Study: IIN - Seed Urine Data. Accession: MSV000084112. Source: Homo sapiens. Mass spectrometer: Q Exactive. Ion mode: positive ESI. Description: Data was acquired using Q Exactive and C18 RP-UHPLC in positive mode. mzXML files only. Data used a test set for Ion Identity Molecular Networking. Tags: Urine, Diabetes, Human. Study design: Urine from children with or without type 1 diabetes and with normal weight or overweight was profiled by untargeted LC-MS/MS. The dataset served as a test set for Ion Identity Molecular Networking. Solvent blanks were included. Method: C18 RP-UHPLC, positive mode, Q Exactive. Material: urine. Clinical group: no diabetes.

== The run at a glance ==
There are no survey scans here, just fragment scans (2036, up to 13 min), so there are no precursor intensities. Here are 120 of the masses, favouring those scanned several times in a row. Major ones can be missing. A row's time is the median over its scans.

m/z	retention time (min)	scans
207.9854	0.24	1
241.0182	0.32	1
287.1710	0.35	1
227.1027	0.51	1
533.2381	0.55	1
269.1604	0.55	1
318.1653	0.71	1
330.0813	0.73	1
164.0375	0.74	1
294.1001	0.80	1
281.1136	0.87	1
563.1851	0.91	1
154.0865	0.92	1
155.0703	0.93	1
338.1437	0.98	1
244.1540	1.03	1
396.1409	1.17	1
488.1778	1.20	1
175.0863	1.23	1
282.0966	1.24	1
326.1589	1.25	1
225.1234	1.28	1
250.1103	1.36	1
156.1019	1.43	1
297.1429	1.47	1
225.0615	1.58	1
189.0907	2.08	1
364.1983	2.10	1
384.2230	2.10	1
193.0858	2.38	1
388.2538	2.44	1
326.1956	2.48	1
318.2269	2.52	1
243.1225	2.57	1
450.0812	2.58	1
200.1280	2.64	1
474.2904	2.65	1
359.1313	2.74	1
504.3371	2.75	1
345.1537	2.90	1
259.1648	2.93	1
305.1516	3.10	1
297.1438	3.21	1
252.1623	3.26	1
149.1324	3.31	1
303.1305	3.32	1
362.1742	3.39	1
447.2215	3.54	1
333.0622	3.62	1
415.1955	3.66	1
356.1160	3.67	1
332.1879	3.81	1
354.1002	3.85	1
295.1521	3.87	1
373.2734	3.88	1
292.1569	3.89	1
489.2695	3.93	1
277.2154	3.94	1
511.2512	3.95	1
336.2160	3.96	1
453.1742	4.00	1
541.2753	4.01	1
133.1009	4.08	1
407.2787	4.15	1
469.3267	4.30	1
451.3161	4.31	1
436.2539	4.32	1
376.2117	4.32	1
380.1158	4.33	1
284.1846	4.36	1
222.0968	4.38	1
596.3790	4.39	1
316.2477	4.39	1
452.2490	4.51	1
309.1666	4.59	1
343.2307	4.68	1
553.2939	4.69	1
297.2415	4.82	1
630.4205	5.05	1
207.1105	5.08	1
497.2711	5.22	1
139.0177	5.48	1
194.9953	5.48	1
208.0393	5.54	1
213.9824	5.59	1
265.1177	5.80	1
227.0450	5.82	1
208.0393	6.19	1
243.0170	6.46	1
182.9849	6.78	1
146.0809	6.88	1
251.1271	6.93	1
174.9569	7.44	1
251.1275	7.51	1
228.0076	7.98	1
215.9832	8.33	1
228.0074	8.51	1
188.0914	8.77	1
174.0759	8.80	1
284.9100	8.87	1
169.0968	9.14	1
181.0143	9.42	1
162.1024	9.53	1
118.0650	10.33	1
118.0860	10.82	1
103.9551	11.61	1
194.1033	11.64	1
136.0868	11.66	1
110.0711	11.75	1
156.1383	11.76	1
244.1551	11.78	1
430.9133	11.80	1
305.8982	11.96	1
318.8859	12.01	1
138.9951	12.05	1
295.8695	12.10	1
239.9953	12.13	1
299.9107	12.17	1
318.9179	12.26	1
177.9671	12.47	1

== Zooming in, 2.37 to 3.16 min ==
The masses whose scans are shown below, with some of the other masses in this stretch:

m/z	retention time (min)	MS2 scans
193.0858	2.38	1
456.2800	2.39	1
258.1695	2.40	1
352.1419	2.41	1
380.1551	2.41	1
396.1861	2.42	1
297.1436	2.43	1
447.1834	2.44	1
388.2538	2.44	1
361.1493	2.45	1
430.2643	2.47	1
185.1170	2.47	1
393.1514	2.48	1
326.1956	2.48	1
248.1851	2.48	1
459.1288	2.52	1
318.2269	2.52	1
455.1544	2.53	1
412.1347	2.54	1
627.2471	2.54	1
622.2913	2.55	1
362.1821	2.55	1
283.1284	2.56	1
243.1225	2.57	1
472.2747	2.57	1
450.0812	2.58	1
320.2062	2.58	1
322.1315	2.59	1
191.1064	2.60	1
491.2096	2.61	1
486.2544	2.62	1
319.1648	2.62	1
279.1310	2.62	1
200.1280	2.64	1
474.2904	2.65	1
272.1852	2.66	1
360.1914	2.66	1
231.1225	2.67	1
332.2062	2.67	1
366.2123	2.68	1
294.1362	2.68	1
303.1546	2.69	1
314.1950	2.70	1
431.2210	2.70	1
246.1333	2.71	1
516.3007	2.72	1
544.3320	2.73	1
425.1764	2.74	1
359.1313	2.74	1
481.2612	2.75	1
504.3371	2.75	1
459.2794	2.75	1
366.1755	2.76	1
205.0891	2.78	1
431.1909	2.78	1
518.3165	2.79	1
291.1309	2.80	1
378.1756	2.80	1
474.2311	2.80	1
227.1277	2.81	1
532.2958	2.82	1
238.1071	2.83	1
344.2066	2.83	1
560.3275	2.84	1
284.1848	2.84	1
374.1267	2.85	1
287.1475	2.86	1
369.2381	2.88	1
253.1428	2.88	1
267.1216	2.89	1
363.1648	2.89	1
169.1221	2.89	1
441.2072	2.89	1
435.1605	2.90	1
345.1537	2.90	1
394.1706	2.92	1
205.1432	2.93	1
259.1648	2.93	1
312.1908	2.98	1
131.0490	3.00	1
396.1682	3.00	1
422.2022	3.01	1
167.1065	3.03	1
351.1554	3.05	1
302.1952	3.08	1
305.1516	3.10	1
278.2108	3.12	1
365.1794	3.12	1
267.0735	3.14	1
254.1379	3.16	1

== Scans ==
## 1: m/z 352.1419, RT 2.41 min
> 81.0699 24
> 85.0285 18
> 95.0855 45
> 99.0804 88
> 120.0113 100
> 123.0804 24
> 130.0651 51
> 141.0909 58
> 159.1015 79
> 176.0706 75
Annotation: Formula C14H25NO7S ([M+H]+), rings plus double bonds: 3. No structure assigned.
Peaks:
- 176.0706 C10H10NO2+
- 159.1015 C8H15O3+
- 141.0909 C8H13O2+
- 130.0651 C9H8N+
- 123.0804 C8H11O+
- 120.0113 C3H6NO2S+
- 99.0804 C6H11O+
- 95.0855 C7H11+
- 85.0285 C4H5O2+
- 81.0699 C6H9+

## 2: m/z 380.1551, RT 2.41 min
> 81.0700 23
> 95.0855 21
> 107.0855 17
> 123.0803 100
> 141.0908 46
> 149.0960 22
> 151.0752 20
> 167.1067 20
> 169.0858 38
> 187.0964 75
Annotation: Likely formula C15H22O10 ([M+NH4]+, ion C15H26NO10+). Confidence 0.88.
Peaks:
- 187.0964 C9H15O4+
- 169.0858 C9H13O3+
- 167.1067 C10H15O2+
- 151.0752 C9H11O2+
- 149.0960 C10H13O+
- 141.0908 C8H13O2+
- 123.0803 C8H11O+
- 107.0855 C8H11+
- 95.0855 C7H11+
- 81.0700 C6H9+

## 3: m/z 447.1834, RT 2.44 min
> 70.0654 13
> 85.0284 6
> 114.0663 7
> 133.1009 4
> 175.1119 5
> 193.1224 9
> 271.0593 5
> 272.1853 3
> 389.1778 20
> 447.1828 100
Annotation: Small ions: 133.1009 C10H13+, 114.0663 C4H8N3O+, 85.0284 C4H5O2+, 70.0654 C4H8N+. Often a marker: 70.0654 (proline immonium); isomers are possible. Tentative formulas, best first: C16H27N6O9+, score 0.11.

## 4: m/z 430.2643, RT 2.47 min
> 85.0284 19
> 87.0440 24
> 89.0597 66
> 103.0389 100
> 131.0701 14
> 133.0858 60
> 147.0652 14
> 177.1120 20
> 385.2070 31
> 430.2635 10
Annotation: Likely formula C18H36O10 ([M+NH4]+, ion C18H40NO10+). Confidence 0.93.
Peaks:
- 430.2635 C18H40NO10+ (precursor)
- 385.2070 C16H33O10+
- 177.1120 C8H17O4+
- 147.0652 C6H11O4+
- 133.0858 C6H13O3+
- 131.0701 C6H11O3+
- 103.0389 C4H7O3+
- 89.0597 C4H9O2+
- 87.0440 C4H7O2+
- 85.0284 C4H5O2+
Chance of each structure for C18H36O10 [M+NH4]+:
- 0.35 CCOC(=O)COCCOCCOCCOCCOCCOCCOCCO
- 0.13 COC(=O)CCOCCOCCOCCOCCOCCOCCOCCO
- 0.52 other

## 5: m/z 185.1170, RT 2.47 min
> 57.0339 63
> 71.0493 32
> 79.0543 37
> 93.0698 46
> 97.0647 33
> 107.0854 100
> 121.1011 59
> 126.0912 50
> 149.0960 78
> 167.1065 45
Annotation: The ion is C10H17O3+. Confidence 1.00.
Peaks:
- 167.1065 C10H15O2+
- 149.0960 C10H13O+
- 121.1011 C9H13+
- 107.0854 C8H11+
- 97.0647 C6H9O+
- 93.0698 C7H9+
- 79.0543 C6H7+
- 71.0493 C4H7O+
- 57.0339 C3H5O+

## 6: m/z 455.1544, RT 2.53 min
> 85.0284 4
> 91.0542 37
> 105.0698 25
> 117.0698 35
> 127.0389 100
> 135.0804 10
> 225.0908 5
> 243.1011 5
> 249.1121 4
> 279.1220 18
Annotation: Best ion formula, uncertain: C21H27O11+. Confidence 0.86.
Peaks:
- 279.1220 C15H19O5+
- 249.1121 C14H17O4+
- 243.1011 C15H15O3+
- 225.0908 C15H13O2+
- 135.0804 C9H11O+
- 127.0389 C6H7O3+
- 117.0698 C9H9+
- 105.0698 C8H9+
- 91.0542 C7H7+
- 85.0284 C4H5O2+

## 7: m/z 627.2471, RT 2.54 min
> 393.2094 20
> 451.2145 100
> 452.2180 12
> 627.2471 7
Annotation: Likely formula C24H44O17 ([M+Na]+, ion C24H44NaO17+). Confidence 0.90. Class: Organooxygen compounds. This ion alone may not settle the call.
Peaks:
- 627.2471 C24H44NaO17+ (precursor)
- 451.2145 C18H36NaO11+
- 393.2094 C16H34NaO9+

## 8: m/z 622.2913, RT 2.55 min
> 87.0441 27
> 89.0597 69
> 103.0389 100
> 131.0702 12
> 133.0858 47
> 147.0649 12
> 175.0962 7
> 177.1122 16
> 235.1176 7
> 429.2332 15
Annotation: Appears at about the same time as scan 7, and the two masses fit one molecule, C24H44O17, as [M+Na]+ there and [M+NH4]+ here. So this ion is probably C24H48NO17+.
Peaks:
- 429.2332 C18H37O11+
- 235.1176 C10H19O6+
- 177.1122 C8H17O4+
- 175.0962 C8H15O4+
- 147.0649 C6H11O4+
- 133.0858 C6H13O3+
- 131.0702 C6H11O3+
- 103.0389 C4H7O3+
- 89.0597 C4H9O2+
- 87.0441 C4H7O2+
Chance of each structure for C24H44O17 [M+NH4]+:
- 0.14 O=C(COCCOCCOCCOCCOCCOCCOCCOCCO)OC1OC(C(=O)O)C(O)C(O)C1O (in silico)
- 0.86 other

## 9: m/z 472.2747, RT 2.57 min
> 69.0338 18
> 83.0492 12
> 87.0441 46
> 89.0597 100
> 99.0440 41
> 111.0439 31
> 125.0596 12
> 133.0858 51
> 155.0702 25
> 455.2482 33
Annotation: Likely formula C20H38O11 ([M+NH4]+, ion C20H42NO11+). Confidence 0.97.
Peaks:
- 455.2482 C20H39O11+
- 155.0702 C8H11O3+
- 133.0858 C6H13O3+
- 125.0596 C7H9O2+
- 111.0439 C6H7O2+
- 99.0440 C5H7O2+
- 89.0597 C4H9O2+
- 87.0441 C4H7O2+
- 83.0492 C5H7O+
- 69.0338 C4H5O+
Chance of each structure for C20H38O11 [M+NH4]+:
- 0.12 OCCOCCOCCOCCOC1COC2C(OCCOCCOCCO)COC12 (in silico)
- 0.03 OCCOCCOCCOCCOC=COC=COCCOCCOCCOCCO (in silico)
- 0.85 other

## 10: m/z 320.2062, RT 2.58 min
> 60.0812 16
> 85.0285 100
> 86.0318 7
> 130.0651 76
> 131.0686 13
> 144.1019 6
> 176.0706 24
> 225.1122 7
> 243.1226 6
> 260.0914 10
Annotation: Level 3: CAR 8:0;O2 | C15H29NO6 | [M+H]+.
Peaks:
- 243.1226 C12H19O5+
- 225.1122 C12H17O4+
- 176.0706 C10H10NO2+
- 144.1019 C7H14NO2+
- 130.0651 C9H8N+
- 85.0285 C4H5O2+
- 60.0812 C3H10N+

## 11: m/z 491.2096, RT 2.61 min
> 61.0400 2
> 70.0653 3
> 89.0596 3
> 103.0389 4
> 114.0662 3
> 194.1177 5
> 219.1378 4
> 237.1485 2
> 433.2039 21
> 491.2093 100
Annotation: Small ions: 114.0662 C4H8N3O+, 103.0389 C4H7O3+, 89.0596 C4H9O2+, 70.0653 C4H8N+. Often a marker: 70.0653 (proline immonium); isomers are possible. Tentative formulas, best first: C18H31N6O10+, score 0.26.

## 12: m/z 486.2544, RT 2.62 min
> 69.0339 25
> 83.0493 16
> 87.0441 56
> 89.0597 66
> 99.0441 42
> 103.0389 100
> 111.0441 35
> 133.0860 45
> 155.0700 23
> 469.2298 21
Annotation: Likely formula C20H36O12 ([M+NH4]+, ion C20H40NO12+). Confidence 0.84.
Peaks:
- 469.2298 C20H37O12+
- 155.0700 C8H11O3+
- 133.0860 C6H13O3+
- 111.0441 C6H7O2+
- 103.0389 C4H7O3+
- 99.0441 C5H7O2+
- 89.0597 C4H9O2+
- 87.0441 C4H7O2+
- 83.0493 C5H7O+
- 69.0339 C4H5O+

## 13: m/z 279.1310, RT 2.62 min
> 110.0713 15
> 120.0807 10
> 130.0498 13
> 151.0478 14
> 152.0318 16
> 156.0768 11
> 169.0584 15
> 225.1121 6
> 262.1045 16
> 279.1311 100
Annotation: Likely formula C12H20N2O4 ([M+Na]+, ion C12H20N2NaO4+). Confidence 0.97. Class: Carboxylic acids and derivatives.
Peaks:
- 279.1311 C12H20N2NaO4+ (precursor)
- 262.1045 C12H17NNaO4+
- 225.1121 C12H17O4+
- 169.0584 C5H10N2NaO3+
- 152.0318 C5H7NNaO3+
- 151.0478 C5H8N2NaO2+
- 130.0498 C5H8NO3+
- 120.0807 C8H10N+

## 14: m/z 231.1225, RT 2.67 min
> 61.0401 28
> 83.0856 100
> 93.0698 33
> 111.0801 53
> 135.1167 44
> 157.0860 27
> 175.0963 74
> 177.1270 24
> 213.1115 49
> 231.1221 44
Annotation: Ion C11H19O5+; neutral C11H18O5, RDBE 3; structure open.
Peaks:
- 231.1221 C11H19O5+ (precursor)
- 213.1115 C11H17O4+
- 175.0963 C8H15O4+
- 157.0860 C8H13O3+
- 135.1167 C10H15+
- 111.0801 C7H11O+
- 93.0698 C7H9+
- 83.0856 C6H11+

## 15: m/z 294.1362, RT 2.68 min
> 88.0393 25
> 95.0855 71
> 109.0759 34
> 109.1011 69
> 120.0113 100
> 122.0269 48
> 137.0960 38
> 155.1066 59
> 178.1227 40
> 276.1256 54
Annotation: Likely formula C12H23NO5S ([M+H]+, ion C12H24NO5S+). Confidence 0.95.
Peaks:
- 276.1256 C12H22NO4S+
- 178.1227 C11H16NO+
- 155.1066 C9H15O2+
- 137.0960 C9H13O+
- 122.0269 C3H8NO2S+
- 120.0113 C3H6NO2S+
- 109.1011 C8H13+
- 95.0855 C7H11+
- 88.0393 C3H6NO2+
Chance of each structure for C12H23NO5S [M+H]+:
- 0.08 CCCCCC(O)C(CC(=O)O)SCC(N)C(=O)O (in silico)
- 0.03 CCCCC(O)CC(CC(=O)O)SCC(N)C(=O)O (in silico)
- 0.89 other

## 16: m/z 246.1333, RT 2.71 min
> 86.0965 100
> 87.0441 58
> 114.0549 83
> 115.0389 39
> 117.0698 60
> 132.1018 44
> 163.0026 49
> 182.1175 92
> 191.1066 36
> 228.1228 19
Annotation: Likely formula C11H19NO5 ([M+H]+, ion C11H20NO5+). Confidence 0.99.
Peaks:
- 228.1228 C11H18NO4+
- 182.1175 C10H16NO2+
- 132.1018 C6H14NO2+
- 117.0698 C9H9+
- 115.0389 C5H7O3+
- 114.0549 C5H8NO2+
- 87.0441 C4H7O2+
- 86.0965 C5H12N+
Chance of each structure for C11H19NO5 [M+H]+:
- 0.16 2-(4-carboxybutanoylamino)-3-methylpentanoic acid, CCC(C)C(NC(=O)CCCC(=O)O)C(=O)O
- 0.84 other

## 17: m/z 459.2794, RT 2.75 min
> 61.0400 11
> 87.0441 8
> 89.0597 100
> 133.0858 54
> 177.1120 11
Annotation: Best structure, with high confidence: decaethylene glycol, OCCOCCOCCOCCOCCOCCOCCOCCOCCOCCO (C20H42O11, [M+H]+). Confidence 0.91.
Peaks:
- 177.1120 C8H17O4+ from *CCOCCOCCOCCO
- 133.0858 C6H13O3+ from *CCOCCOCCO
- 89.0597 C4H9O2+ from *CCOCCO
- 87.0441 C4H7O2+
Chance of each structure for C20H42O11 [M+H]+:
- 0.91 decaethylene glycol, OCCOCCOCCOCCOCCOCCOCCOCCOCCOCCO
- 0.09 other

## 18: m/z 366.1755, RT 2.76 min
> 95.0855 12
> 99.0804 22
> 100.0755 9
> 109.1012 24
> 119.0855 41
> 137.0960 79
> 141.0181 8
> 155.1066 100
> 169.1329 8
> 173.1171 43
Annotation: Likely formula C15H24O9 ([M+NH4]+, ion C15H28NO9+). Confidence 0.96.
Peaks:
- 173.1171 C9H17O3+
- 155.1066 C9H15O2+
- 141.0181 C6H5O4+
- 137.0960 C9H13O+
- 119.0855 C9H11+
- 109.1012 C8H13+
- 99.0804 C6H11O+
- 95.0855 C7H11+

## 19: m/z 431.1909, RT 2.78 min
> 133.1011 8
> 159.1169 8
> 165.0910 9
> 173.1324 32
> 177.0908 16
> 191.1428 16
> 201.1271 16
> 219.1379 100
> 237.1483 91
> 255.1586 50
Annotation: Likely formula C20H30O10 ([M+H]+, ion C20H31O10+). Confidence 0.96.
Peaks:
- 255.1586 C14H23O4+
- 237.1483 C14H21O3+
- 219.1379 C14H19O2+
- 201.1271 C14H17O+
- 191.1428 C13H19O+
- 177.0908 C11H13O2+
- 173.1324 C13H17+
- 165.0910 C10H13O2+
- 159.1169 C12H15+
- 133.1011 C10H13+

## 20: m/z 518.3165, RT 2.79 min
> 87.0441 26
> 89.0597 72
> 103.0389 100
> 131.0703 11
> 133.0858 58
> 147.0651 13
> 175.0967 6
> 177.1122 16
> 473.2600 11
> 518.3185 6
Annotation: Likely formula C22H44O12 ([M+NH4]+, ion C22H48NO12+). Confidence 0.94.
Peaks:
- 518.3185 C22H48NO12+ (precursor)
- 473.2600 C20H41O12+
- 177.1122 C8H17O4+
- 175.0967 C8H15O4+
- 147.0651 C6H11O4+
- 133.0858 C6H13O3+
- 131.0703 C6H11O3+
- 103.0389 C4H7O3+
- 89.0597 C4H9O2+
- 87.0441 C4H7O2+
Chance of each structure for C22H44O12 [M+NH4]+:
- 0.20 CCOC(=O)COCCOCCOCCOCCOCCOCCOCCOCCOCCO (in silico)
- 0.03 COC(=O)CCOCCOCCOCCOCCOCCOCCOCCOCCOCCO
- 0.77 other

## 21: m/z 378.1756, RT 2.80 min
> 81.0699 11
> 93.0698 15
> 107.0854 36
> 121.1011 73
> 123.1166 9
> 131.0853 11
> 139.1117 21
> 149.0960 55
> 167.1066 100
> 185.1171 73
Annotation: Likely formula C16H24O9 ([M+NH4]+, ion C16H28NO9+). Confidence 0.99.
Peaks:
- 185.1171 C10H17O3+
- 167.1066 C10H15O2+
- 149.0960 C10H13O+
- 139.1117 C9H15O+
- 131.0853 C10H11+
- 123.1166 C9H15+
- 121.1011 C9H13+
- 107.0854 C8H11+
- 93.0698 C7H9+
- 81.0699 C6H9+

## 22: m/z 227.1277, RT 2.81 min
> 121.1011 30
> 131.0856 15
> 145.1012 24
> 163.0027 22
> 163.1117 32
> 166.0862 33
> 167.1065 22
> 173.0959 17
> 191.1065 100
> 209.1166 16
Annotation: The ion is C12H19O4+. May be an in-source fragment. Confidence 1.00.
Peaks:
- 209.1166 C12H17O3+
- 191.1065 C12H15O2+
- 173.0959 C12H13O+
- 167.1065 C10H15O2+
- 163.1117 C11H15O+
- 145.1012 C11H13+
- 131.0856 C10H11+
- 121.1011 C9H13+

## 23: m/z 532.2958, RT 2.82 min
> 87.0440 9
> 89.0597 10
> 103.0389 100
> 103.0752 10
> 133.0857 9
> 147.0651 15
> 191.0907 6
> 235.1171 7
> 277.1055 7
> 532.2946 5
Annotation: Likely formula C22H42O13 ([M+NH4]+, ion C22H46NO13+). Confidence 0.97.
Peaks:
- 532.2946 C22H46NO13+ (precursor)
- 235.1171 C10H19O6+
- 191.0907 C8H15O5+
- 147.0651 C6H11O4+
- 133.0857 C6H13O3+
- 103.0752 C5H11O2+
- 103.0389 C4H7O3+
- 89.0597 C4H9O2+
- 87.0440 C4H7O2+
Chance of each structure for C22H42O13 [M+NH4]+:
- 0.21 COC(=O)CCOCCOCCOCCOCCOCCOCCOCCOCCOCC(=O)O
- 0.18 O=CCOCCOCCOCCOCCOCCOCCOCCOCCOCCOCC(=O)O
- 0.06 COC(=O)COCCOCCOCCOCCOCCOCCOCCOCCOCC(=O)OC
- 0.06 CC(=O)OCCOCCOCCOCCOCCOCCOCCOCCOCCOCC(=O)O
- 0.49 other

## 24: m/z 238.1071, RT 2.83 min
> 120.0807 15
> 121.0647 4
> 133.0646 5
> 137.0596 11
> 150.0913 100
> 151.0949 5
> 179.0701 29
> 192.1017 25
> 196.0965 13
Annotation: [M+H]+ of N-Acetyl-O-methyltyrosine (C12H15NO4); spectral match. COc1ccc(CC(NC(C)=O)C(=O)O)cc1.
Peaks:
- 196.0965 C10H14NO3+
- 192.1017 C11H14NO2+
- 179.0701 C10H11O3+ from *C(Cc1ccc(OC)cc1)C(=O)O
- 150.0913 C9H12NO+
- 137.0596 C8H9O2+
- 133.0646 C9H9O+
- 121.0647 C8H9O+ methoxybenzyl

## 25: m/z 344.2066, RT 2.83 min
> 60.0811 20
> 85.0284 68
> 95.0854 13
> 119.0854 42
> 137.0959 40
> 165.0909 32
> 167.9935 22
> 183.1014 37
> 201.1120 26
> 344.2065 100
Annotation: acylcarnitine; CAR 10:2;O2; C17H29NO6; [M+H]+.
Peaks:
- 344.2065 C17H30NO6+ (precursor)
- 201.1120 C10H17O4+
- 183.1014 C10H15O3+
- 165.0909 C10H13O2+
- 137.0959 C9H13O+
- 119.0854 C9H11+
- 95.0854 C7H11+
- 85.0284 C4H5O2+
- 60.0811 C3H10N+

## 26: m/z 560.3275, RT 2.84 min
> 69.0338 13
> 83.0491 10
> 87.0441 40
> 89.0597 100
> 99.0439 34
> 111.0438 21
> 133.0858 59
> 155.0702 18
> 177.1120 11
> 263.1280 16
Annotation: Likely formula C24H46O13 ([M+NH4]+, ion C24H50NO13+). Confidence 0.98.
Peaks:
- 263.1280 C15H19O4+
- 177.1120 C8H17O4+
- 155.0702 C8H11O3+
- 133.0858 C6H13O3+
- 111.0438 C6H7O2+
- 99.0439 C5H7O2+
- 89.0597 C4H9O2+
- 87.0441 C4H7O2+
- 83.0491 C5H7O+
- 69.0338 C4H5O+

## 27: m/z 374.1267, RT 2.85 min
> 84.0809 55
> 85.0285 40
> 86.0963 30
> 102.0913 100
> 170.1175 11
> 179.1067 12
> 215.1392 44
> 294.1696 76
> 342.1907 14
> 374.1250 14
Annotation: Likely formula C16H23NO7S ([M+H]+, ion C16H24NO7S+). Confidence 0.87.
Peaks:
- 374.1250 C16H24NO7S+ (precursor)
- 294.1696 C16H24NO4+
- 179.1067 C11H15O2+
- 170.1175 C9H16NO2+
- 102.0913 C5H12NO+
- 86.0963 C5H12N+
- 85.0285 C4H5O2+
- 84.0809 C5H10N+
Chance of each structure for C16H23NO7S [M+H]+:
- 0.46 O=C(CCCCc1ccc(O)c(OS(=O)(=O)O)c1)N1CCC(O)CC1
- 0.03 O=C(CCCCc1ccc(O)c(OS(=O)(=O)O)c1)N1CCCC(O)C1 (in silico)
- 0.51 other

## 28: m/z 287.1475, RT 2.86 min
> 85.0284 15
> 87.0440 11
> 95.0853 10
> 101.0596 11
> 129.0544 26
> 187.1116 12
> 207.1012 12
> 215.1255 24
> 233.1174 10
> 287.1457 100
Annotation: Likely formula C12H24O6 ([M+Na]+, ion C12H24NaO6+). A better scan would help confirm this. Confidence 0.77.
Peaks:
- 287.1457 C12H24NaO6+ (precursor)
- 215.1255 C9H20NaO4+
- 129.0544 C6H9O3+
- 101.0596 C5H9O2+
- 95.0853 C7H11+
- 87.0440 C4H7O2+
- 85.0284 C4H5O2+
Chance of each structure for C12H24O6 [M+Na]+:
- 0.08 3-[2-[2-(2-propoxyethoxy)ethoxy]ethoxy]propanoic acid, CCCOCCOCCOCCOCCC(=O)O
- 0.03 2-hexoxy-6-(hydroxymethyl)oxane-3,4,5-triol, CCCCCCOC1OC(CO)C(O)C(O)C1O
- 0.89 other

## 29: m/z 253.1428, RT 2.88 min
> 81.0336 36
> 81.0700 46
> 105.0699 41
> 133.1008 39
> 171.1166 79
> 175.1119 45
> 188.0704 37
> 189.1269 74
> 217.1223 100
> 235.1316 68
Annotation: Losses from the precursor: H2O to 235.1316, 2 H2O to 217.1223, CH2O2 + H2O to 189.1269. Small ions: 133.1008 C10H13+, 105.0699 C8H9+, 81.0700 C6H9+, 81.0336 C5H5O+.

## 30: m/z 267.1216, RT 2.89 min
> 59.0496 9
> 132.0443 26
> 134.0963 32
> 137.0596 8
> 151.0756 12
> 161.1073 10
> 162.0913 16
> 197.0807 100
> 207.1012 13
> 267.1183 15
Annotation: Likely formula C14H18O5 ([M+H]+, ion C14H19O5+). Confidence 0.74.
Peaks:
- 207.1012 C12H15O3+
- 197.0807 C10H13O4+
- 151.0756 C9H11O2+
- 137.0596 C8H9O2+
- 59.0496 C3H7O+
Chance of each structure for C14H18O5 [M+H]+:
- 0.49 COC1=C(OC)C(=O)C(CCC(C)C=O)=C(C)C1=O
- 0.51 other

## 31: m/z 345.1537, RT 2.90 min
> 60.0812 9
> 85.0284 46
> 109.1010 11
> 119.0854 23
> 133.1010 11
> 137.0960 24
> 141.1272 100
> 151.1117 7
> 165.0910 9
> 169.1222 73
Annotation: The ion is C16H25O8+. Confidence 0.94.
Peaks:
- 169.1222 C10H17O2+
- 165.0910 C10H13O2+
- 151.1117 C10H15O+
- 141.1272 C9H17O+
- 137.0960 C9H13O+
- 133.1010 C10H13+
- 119.0854 C9H11+
- 109.1010 C8H13+
- 85.0284 C4H5O2+

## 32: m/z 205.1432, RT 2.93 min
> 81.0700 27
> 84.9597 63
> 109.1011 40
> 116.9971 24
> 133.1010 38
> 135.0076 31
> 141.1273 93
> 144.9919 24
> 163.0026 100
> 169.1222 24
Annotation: Likely formula C10H20O4 ([M+H]+, ion C10H21O4+). Some main peaks are unassigned, so the spectrum may be mixed.

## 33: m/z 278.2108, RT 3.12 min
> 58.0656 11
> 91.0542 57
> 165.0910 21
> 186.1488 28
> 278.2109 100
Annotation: Likely formula C17H28NO2 ([M]+, ion C17H28NO2+). Confidence 0.89.
Peaks:
- 278.2109 C17H28NO2+ (precursor)
- 186.1488 C10H20NO2+
- 165.0910 C10H13O2+
- 91.0542 C7H7+
- 58.0656 C3H8N+
Chance of each structure for C17H28NO2 [M]+:
- 0.20 C[N+](C)(CCCCCCCC(=O)O)Cc1ccccc1 (in silico)
- 0.80 other

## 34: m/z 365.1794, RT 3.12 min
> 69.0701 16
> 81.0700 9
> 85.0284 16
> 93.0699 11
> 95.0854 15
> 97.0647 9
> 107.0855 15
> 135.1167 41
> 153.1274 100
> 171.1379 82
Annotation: Likely formula C16H28O9 ([M+H]+, ion C16H29O9+). Confidence 0.84.
Peaks:
- 171.1379 C10H19O2+
- 153.1274 C10H17O+
- 135.1167 C10H15+
- 107.0855 C8H11+
- 97.0647 C6H9O+
- 95.0854 C7H11+
- 93.0699 C7H9+
- 85.0284 C4H5O2+
- 81.0700 C6H9+
- 69.0701 C5H9+

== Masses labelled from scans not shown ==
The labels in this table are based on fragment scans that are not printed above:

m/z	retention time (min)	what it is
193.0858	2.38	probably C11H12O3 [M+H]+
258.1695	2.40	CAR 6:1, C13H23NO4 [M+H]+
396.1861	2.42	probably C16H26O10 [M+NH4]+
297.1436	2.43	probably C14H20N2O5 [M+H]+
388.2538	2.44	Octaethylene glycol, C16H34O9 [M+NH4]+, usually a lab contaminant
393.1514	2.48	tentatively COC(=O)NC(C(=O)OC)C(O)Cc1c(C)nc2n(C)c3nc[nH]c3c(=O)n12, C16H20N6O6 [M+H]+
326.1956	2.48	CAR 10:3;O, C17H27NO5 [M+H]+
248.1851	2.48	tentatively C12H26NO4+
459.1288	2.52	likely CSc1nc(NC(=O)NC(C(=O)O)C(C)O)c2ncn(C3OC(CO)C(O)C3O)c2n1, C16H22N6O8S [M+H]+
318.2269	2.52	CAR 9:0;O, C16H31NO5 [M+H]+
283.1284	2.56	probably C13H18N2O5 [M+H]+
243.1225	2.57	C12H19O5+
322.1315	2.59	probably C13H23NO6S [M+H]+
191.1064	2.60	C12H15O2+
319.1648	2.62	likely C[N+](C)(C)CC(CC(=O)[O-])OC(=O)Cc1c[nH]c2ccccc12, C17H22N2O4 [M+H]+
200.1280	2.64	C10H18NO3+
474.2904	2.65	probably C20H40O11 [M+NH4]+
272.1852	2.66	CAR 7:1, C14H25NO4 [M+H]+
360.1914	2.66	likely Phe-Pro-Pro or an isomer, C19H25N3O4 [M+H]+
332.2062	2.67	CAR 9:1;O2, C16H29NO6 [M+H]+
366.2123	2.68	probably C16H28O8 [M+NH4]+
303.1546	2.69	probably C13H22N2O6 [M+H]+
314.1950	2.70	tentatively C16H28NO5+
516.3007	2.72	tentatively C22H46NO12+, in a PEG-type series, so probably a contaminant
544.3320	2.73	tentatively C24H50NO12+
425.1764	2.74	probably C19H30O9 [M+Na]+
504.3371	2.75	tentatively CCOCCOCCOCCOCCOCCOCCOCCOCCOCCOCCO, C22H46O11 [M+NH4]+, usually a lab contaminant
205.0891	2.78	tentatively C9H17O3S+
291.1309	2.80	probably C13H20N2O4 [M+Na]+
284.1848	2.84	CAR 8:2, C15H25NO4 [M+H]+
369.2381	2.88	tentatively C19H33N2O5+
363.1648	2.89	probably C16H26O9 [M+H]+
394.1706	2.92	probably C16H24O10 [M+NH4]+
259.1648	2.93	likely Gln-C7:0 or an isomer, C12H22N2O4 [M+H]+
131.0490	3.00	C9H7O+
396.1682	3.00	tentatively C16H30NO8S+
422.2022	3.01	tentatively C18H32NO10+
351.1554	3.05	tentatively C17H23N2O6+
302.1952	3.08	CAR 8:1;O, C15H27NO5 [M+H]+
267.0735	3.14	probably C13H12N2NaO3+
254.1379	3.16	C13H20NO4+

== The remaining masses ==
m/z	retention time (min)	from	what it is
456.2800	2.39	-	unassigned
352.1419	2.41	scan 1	probably C14H25NO7S [M+H]+
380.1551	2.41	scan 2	probably C15H22O10 [M+NH4]+
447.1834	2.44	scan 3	unassigned
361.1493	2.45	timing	probably [M+H-H2O]+ of the molecule that gives 396.1861 (C16H26O10)
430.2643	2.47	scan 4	probably C18H36O10 [M+NH4]+
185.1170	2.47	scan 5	C10H17O3+
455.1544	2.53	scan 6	tentatively C21H27O11+
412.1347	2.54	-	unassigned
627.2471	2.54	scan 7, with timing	probably [M+Na]+ of the molecule that gives 622.2913 (C24H44O17)
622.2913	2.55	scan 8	probably C24H44O17 [M+NH4]+
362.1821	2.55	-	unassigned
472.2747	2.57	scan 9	probably C20H38O11 [M+NH4]+, in a PEG-type series, so probably a contaminant
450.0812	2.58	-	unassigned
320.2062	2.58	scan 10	CAR 8:0;O2, C15H29NO6 [M+H]+
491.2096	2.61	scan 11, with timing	probably [M+Na]+ of the molecule that gives 486.2544 (C20H36O12)
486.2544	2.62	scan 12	probably C20H36O12 [M+NH4]+
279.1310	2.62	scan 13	probably C12H20N2O4 [M+Na]+
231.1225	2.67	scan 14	C11H19O5+
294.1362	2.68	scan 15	probably C12H23NO5S [M+H]+
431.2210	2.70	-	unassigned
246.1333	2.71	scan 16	probably C11H19NO5 [M+H]+
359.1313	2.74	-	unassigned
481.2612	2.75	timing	probably [M+Na]+ of the molecule that gives 459.2794 (decaethylene glycol), usually a lab contaminant
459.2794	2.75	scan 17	decaethylene glycol, C20H42O11 [M+H]+, usually a lab contaminant
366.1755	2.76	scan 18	probably C15H24O9 [M+NH4]+
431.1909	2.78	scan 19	probably C20H30O10 [M+H]+
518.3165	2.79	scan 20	probably C22H44O12 [M+NH4]+
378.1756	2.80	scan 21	probably C16H24O9 [M+NH4]+
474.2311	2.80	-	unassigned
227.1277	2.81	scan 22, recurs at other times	C12H19O4+ (perhaps background, or a peak's tail)
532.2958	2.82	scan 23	probably C22H42O13 [M+NH4]+
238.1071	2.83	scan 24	putatively N-Acetyl-O-methyltyrosine, C12H15NO4 [M+H]+
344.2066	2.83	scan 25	CAR 10:2;O2, C17H29NO6 [M+H]+
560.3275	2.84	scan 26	probably C24H46O13 [M+NH4]+, in a PEG-type series, so probably a contaminant
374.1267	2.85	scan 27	probably C16H23NO7S [M+H]+
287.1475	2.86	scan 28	probably C12H24O6 [M+Na]+
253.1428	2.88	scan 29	unassigned
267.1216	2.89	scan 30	probably C14H18O5 [M+H]+
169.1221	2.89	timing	probably [M+H-2H2O]+ of the molecule that gives 205.1432 (C10H20O4)
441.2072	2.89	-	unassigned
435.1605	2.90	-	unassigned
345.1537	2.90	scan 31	C16H25O8+
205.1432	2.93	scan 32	probably C10H20O4 [M+H]+ (the spectrum may be mixed)
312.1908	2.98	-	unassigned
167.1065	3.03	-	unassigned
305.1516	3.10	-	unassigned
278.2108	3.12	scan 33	probably C17H28NO2 [M]+
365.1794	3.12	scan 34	probably C16H28O9 [M+H]+

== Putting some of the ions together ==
- At 2.42 min, 2 masses probably come from one molecule, C16H26O10: 396.1861 [M+NH4]+ and 361.1493 [M+H-H2O]+.
- At 2.55 min, 2 masses probably come from one molecule, C24H44O17: 622.2913 [M+NH4]+ and 627.2471 [M+Na]+.
- At 2.62 min, 2 masses probably come from one molecule, C20H36O12: 486.2544 [M+NH4]+ and 491.2096 [M+Na]+.
- At 2.75 min, 2 masses probably come from one molecule, decaethylene glycol (C20H42O11), usually a lab contaminant: 459.2794 [M+H]+ and 481.2612 [M+Na]+.
- At 2.93 min, 2 masses probably come from one molecule, C10H20O4: 205.1432 [M+H]+ and 169.1221 [M+H-2H2O]+.